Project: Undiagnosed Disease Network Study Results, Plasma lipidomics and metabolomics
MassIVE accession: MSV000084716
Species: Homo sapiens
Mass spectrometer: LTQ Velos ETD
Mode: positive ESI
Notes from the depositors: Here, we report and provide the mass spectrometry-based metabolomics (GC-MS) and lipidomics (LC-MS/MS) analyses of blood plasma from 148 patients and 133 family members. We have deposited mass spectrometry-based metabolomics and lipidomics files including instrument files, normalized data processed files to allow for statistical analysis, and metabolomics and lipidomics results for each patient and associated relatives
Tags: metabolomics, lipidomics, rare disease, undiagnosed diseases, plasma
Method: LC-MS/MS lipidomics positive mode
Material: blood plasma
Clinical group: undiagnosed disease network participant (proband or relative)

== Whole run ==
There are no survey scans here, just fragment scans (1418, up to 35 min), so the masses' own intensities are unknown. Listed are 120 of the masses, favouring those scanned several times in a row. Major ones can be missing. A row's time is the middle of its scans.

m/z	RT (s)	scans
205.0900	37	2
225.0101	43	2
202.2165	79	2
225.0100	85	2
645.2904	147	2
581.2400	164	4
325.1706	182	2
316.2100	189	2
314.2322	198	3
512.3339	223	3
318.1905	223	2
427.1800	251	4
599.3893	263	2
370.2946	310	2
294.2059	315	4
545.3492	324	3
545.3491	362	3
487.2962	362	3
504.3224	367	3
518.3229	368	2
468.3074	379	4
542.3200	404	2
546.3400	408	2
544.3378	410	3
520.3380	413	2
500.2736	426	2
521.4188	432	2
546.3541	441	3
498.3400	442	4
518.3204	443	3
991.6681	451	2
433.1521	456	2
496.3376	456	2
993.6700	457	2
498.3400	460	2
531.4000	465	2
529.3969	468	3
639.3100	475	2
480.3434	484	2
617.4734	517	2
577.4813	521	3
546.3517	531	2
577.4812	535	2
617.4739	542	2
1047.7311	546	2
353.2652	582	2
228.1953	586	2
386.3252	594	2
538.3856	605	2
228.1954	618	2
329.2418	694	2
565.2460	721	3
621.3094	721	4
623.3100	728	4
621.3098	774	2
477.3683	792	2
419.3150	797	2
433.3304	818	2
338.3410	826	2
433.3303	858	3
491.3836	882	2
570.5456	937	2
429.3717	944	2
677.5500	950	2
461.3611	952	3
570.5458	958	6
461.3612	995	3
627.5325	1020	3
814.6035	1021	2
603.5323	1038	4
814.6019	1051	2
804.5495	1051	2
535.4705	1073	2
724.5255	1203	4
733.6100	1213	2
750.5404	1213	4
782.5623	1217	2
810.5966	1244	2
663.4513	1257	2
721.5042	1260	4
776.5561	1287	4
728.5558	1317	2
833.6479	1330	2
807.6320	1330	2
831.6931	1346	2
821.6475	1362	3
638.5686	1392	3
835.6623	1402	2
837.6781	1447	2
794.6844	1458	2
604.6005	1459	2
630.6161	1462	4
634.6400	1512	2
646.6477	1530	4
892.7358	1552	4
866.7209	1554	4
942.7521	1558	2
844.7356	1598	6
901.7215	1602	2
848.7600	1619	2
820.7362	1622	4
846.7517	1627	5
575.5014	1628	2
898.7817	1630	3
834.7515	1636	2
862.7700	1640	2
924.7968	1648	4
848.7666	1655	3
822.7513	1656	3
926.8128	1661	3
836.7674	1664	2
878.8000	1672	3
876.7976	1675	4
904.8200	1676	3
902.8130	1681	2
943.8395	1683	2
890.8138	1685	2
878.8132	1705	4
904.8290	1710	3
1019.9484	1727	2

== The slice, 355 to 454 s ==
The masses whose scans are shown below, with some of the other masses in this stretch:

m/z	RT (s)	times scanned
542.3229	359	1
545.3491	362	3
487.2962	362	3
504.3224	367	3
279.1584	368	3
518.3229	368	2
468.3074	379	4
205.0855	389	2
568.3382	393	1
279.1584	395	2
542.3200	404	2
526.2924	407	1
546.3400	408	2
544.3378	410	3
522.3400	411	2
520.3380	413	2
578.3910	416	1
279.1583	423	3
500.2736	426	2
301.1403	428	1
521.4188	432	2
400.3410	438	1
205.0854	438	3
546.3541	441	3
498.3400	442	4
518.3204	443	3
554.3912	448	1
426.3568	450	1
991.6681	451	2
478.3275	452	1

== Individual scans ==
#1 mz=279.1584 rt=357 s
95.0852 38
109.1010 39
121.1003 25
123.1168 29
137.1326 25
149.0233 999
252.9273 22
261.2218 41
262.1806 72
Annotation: [M+H]+ of C16H22O4; a weak lead is Dibutyl phthalate, CCCCOC(=O)c1ccccc1C(=O)OCCCC or something close to it.
Assigned peaks: 149.0233 C8H5O3+

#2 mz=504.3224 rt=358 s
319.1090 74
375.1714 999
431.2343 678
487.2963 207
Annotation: Tentative composition C29H47NO4P+.
Candidates for C29H43O4P [M+NH4]+, with the chance of each: CC(C)(C)c1cc2c(c(C(C)(C)C)c1)OP(=O)(O)Oc1c(cc(C(C)(C)C)cc1C(C)(C)C)C2: 47%; none of these: 53%
Assigned peaks: 319.1090 C17H20O4P+; 375.1714 C21H28O4P+; 431.2343 C25H36O4P+ (loss of C4H11N); 487.2963 C29H44O4P+ (loss of NH3)

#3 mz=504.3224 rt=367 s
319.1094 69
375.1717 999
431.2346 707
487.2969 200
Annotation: Tentative composition C29H47NO4P+.
Candidates for C29H43O4P [M+NH4]+, with the chance of each: CC(C)(C)c1cc2c(c(C(C)(C)C)c1)OP(=O)(O)Oc1c(cc(C(C)(C)C)cc1C(C)(C)C)C2: 47%; none of these: 53%
Assigned peaks: 319.1094 C17H20O4P+; 375.1717 C21H28O4P+; 431.2346 C25H36O4P+ (loss of C4H11N); 487.2969 C29H44O4P+ (loss of NH3)

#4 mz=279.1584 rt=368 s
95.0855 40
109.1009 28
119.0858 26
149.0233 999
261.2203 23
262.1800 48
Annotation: [M+H]+ of C16H22O4; a weak lead is Dibutyl phthalate, CCCCOC(=O)c1ccccc1C(=O)OCCCC or something close to it.
Assigned peaks: 149.0233 C8H5O3+

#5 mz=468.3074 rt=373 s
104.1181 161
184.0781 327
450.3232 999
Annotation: Composition C22H47NO7P+; not identified further. A better scan would help confirm this. Some main peaks are unassigned, so the spectrum may be mixed.

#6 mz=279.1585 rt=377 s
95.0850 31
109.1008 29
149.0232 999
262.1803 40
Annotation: [M+H]+ of C16H22O4; a weak lead is Dibutyl phthalate, CCCCOC(=O)c1ccccc1C(=O)OCCCC or something close to it. Likely class: Benzene and substituted derivatives.
Assigned peaks: 149.0232 C8H5O3+

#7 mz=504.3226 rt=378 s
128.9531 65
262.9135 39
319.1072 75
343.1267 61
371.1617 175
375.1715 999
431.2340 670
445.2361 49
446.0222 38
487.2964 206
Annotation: Tentatively CC(C)(C)c1cc2c(c(C(C)(C)C)c1)OP(=O)(O)Oc1c(cc(C(C)(C)C)cc1C(C)(C)C)C2 (C29H43O4P, [M+NH4]+). A better scan would help confirm this.
Candidates for C29H43O4P [M+NH4]+, with the chance of each: CC(C)(C)c1cc2c(c(C(C)(C)C)c1)OP(=O)(O)Oc1c(cc(C(C)(C)C)cc1C(C)(C)C)C2: 52%; none of these: 48%
Assigned peaks: 375.1715 C21H28O4P+; 431.2340 C25H36O4P+ (loss of C4H11N); 487.2964 C29H44O4P+ (loss of NH3)

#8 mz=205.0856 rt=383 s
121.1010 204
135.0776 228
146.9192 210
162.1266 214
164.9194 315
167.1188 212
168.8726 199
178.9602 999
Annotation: Reads as inorganic or metal-containing ion. A better scan would help confirm this.

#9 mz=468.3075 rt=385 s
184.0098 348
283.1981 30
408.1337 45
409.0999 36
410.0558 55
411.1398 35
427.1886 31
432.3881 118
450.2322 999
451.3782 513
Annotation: Tentative composition C22H47NO7P+. A better scan would help confirm this. Some main peaks are unassigned, so the spectrum may be mixed.

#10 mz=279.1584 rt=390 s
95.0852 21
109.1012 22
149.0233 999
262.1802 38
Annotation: [M+H]+ of C16H22O4; a weak lead is Dibutyl phthalate, CCCCOC(=O)c1ccccc1C(=O)OCCCC or something close to it. Likely class: Benzene and substituted derivatives.
Assigned peaks: 149.0233 C8H5O3+

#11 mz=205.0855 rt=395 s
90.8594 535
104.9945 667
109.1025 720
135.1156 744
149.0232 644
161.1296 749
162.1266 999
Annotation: Composition C12H13O3+; not identified further. A better scan would help confirm this.

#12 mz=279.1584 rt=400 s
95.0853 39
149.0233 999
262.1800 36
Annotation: [M+H]+ of C16H22O4; a weak lead is Dibutyl phthalate, CCCCOC(=O)c1ccccc1C(=O)OCCCC or something close to it. Likely class: Benzene and substituted derivatives.
Assigned peaks: 149.0233 C8H5O3+

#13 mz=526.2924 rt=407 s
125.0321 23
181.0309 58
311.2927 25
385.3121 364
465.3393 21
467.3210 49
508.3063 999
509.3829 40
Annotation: Tentative composition C30H36N7O2+. A better scan would help confirm this. Some main peaks are unassigned, so the spectrum may be mixed.

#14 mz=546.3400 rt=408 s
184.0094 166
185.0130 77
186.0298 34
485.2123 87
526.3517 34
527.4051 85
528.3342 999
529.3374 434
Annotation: Candidate ion formulas, none certain: C31H48NO7+, score 0.35.

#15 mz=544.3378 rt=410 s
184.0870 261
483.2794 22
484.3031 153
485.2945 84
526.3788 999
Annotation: Tentative composition C28H51NO7P+. A better scan would help confirm this. Some main peaks are unassigned, so the spectrum may be mixed.

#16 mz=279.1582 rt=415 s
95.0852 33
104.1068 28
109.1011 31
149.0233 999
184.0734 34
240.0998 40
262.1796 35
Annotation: [M+H]+ of C16H22O4; a weak lead is Dibutyl phthalate, CCCCOC(=O)c1ccccc1C(=O)OCCCC or something close to it. Likely class: Benzene and substituted derivatives.
Assigned peaks: 149.0233 C8H5O3+

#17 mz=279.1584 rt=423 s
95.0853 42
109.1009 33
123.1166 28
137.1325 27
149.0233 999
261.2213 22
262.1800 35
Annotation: [M+H]+ of C16H22O4; a weak lead is Dibutyl phthalate, CCCCOC(=O)c1ccccc1C(=O)OCCCC or something close to it. Likely class: Benzene and substituted derivatives.
Assigned peaks: 95.0853 C7H11+; 149.0233 C8H5O3+

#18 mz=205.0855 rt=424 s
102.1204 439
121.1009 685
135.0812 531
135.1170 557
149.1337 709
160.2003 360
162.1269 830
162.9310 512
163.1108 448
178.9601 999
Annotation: Tentative composition C12H13O3+. A better scan would help confirm this.

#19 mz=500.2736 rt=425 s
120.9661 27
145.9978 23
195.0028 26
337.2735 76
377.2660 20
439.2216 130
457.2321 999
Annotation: Tentatively the lipid LPE 18:2 (C23H44NO7P, [M+Na]+).
Assigned peaks: 337.2735 C21H37O3+; 439.2216 C21H37NaO6P+ (loss of C2H7NO); 457.2321 C21H39NaO7P+ (loss of C2H5N)

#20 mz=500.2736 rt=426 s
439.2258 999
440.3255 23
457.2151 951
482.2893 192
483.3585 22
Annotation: Composition C23H44NNaO7P+; not identified further. A better scan would help confirm this. Some main peaks are unassigned, so the spectrum may be mixed.

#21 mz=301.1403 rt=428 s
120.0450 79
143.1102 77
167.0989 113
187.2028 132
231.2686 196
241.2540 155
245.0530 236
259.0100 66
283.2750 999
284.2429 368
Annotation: Composition C16H22NaO4+; not identified further. Another ion of the same compound would help confirm this. Some main peaks are unassigned, so the spectrum may be mixed.

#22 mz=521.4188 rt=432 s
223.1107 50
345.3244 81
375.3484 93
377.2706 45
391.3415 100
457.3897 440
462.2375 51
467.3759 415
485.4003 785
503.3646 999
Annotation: Tentative composition C32H57O5+.

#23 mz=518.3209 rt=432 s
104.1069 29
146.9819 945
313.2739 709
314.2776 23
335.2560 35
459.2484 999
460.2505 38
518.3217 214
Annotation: Tentatively the lipid LPC 16:0 (C24H50NO7P, [M+Na]+).
Assigned peaks: 146.9819 C2H5NaO4P+; 313.2739 C19H37O3+; 459.2484 C21H41NaO7P+ (loss of C3H9N); 518.3217 precursor

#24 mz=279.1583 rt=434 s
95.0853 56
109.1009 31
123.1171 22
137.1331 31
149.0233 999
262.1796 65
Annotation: [M+H]+ of C16H22O4; a weak lead is Dibutyl phthalate, CCCCOC(=O)c1ccccc1C(=O)OCCCC or something close to it. Likely class: Benzene and substituted derivatives.
Assigned peaks: 95.0853 C7H11+; 149.0233 C8H5O3+

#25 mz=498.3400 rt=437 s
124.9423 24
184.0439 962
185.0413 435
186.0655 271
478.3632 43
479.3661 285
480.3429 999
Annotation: Tentative composition C27H48NO7+. A better scan would help confirm this. Some main peaks are unassigned, so the spectrum may be mixed.

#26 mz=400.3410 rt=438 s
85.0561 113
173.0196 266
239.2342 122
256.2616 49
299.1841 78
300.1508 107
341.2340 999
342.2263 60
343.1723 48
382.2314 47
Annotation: Tentative composition C23H46NO4+. Some main peaks are unassigned, so the spectrum may be mixed.

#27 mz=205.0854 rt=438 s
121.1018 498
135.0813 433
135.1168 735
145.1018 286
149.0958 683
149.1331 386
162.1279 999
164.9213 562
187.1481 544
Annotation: Tentative composition C12H13O3+. A better scan would help confirm this.

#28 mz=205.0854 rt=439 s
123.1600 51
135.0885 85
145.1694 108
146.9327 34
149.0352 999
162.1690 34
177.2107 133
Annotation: Tentative composition C12H13O3+. A better scan would help confirm this. Some main peaks are unassigned, so the spectrum may be mixed.

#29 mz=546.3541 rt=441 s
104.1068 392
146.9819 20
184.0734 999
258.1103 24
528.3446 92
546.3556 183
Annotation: Probably LPC 20:3, C28H52NO7P, as [M+H]+.
Assigned peaks: 104.1068 C5H14NO+; 184.0734 C5H15NO4P+; 528.3446 C28H51NO6P+ (loss of H2O); 546.3556 precursor

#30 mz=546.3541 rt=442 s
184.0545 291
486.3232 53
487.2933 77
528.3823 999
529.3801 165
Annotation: Tentative composition C28H53NO7P+. A better scan would help confirm this. Some main peaks are unassigned, so the spectrum may be mixed.

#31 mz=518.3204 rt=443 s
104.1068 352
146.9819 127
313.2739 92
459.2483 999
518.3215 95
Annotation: Probably LPC 16:0, C24H50NO7P, as [M+Na]+.
Assigned peaks: 104.1068 C5H14NO+; 146.9819 C2H5NaO4P+; 313.2739 C19H37O3+; 459.2483 C21H41NaO7P+ (loss of C3H9N); 518.3215 precursor

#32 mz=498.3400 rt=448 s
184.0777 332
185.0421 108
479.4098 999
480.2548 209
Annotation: Tentative composition C27H48NO7+. A better scan would help confirm this. Some main peaks are unassigned, so the spectrum may be mixed.

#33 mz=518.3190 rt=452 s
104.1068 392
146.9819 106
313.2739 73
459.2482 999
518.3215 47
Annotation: Probably LPC 16:0, C24H50NO7P, as [M+Na]+.
Assigned peaks: 104.1068 C5H14NO+; 146.9819 C2H5NaO4P+; 313.2739 C19H37O3+; 459.2482 C21H41NaO7P+ (loss of C3H9N); 518.3215 precursor

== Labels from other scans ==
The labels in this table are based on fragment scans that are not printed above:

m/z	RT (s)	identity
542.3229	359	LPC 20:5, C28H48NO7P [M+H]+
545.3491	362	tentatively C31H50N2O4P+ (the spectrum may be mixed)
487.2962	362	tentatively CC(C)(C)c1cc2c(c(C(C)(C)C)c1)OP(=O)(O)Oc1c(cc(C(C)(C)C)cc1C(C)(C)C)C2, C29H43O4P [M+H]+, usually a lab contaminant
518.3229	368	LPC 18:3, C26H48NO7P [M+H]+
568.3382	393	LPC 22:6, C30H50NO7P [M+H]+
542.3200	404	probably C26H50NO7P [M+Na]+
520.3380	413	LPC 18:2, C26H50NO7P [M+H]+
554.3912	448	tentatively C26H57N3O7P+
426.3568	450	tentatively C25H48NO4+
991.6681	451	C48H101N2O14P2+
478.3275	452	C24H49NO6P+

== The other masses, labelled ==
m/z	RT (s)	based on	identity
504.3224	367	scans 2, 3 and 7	tentatively CC(C)(C)c1cc2c(c(C(C)(C)C)c1)OP(=O)(O)Oc1c(cc(C(C)(C)C)cc1C(C)(C)C)C2, C29H43O4P [M+NH4]+, usually a lab contaminant
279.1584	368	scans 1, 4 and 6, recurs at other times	tentatively Dibutyl phthalate or an isomer, C16H22O4 [M+H]+, usually a lab contaminant (perhaps background, or a peak's tail)
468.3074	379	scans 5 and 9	probably C22H47NO7P+ (the spectrum may be mixed)
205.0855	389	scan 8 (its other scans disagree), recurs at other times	probably an inorganic or metal-containing ion (perhaps background, or a peak's tail)
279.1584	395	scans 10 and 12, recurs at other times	tentatively Dibutyl phthalate or an isomer, C16H22O4 [M+H]+, usually a lab contaminant (perhaps background, or a peak's tail)
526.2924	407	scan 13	tentatively C30H36N7O2+ (the spectrum may be mixed)
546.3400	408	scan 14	unlabelled
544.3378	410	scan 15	tentatively C28H51NO7P+ (the spectrum may be mixed)
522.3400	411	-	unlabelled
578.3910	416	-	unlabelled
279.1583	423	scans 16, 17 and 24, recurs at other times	tentatively Dibutyl phthalate or an isomer, C16H22O4 [M+H]+, usually a lab contaminant (perhaps background, or a peak's tail)
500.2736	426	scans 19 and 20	tentatively LPE 18:2, C23H44NO7P [M+Na]+
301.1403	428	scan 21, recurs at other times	probably C16H22NaO4+ (the spectrum may be mixed) (perhaps background, or a peak's tail)
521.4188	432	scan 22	tentatively C32H57O5+
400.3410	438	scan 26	tentatively C23H46NO4+ (the spectrum may be mixed)
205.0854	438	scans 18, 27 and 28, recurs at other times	tentatively C12H13O3+ (perhaps background, or a peak's tail)
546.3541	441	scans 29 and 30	likely LPC 20:3, C28H52NO7P [M+H]+
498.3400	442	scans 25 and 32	tentatively C27H48NO7+ (the spectrum may be mixed)
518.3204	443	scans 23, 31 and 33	likely LPC 16:0, C24H50NO7P [M+Na]+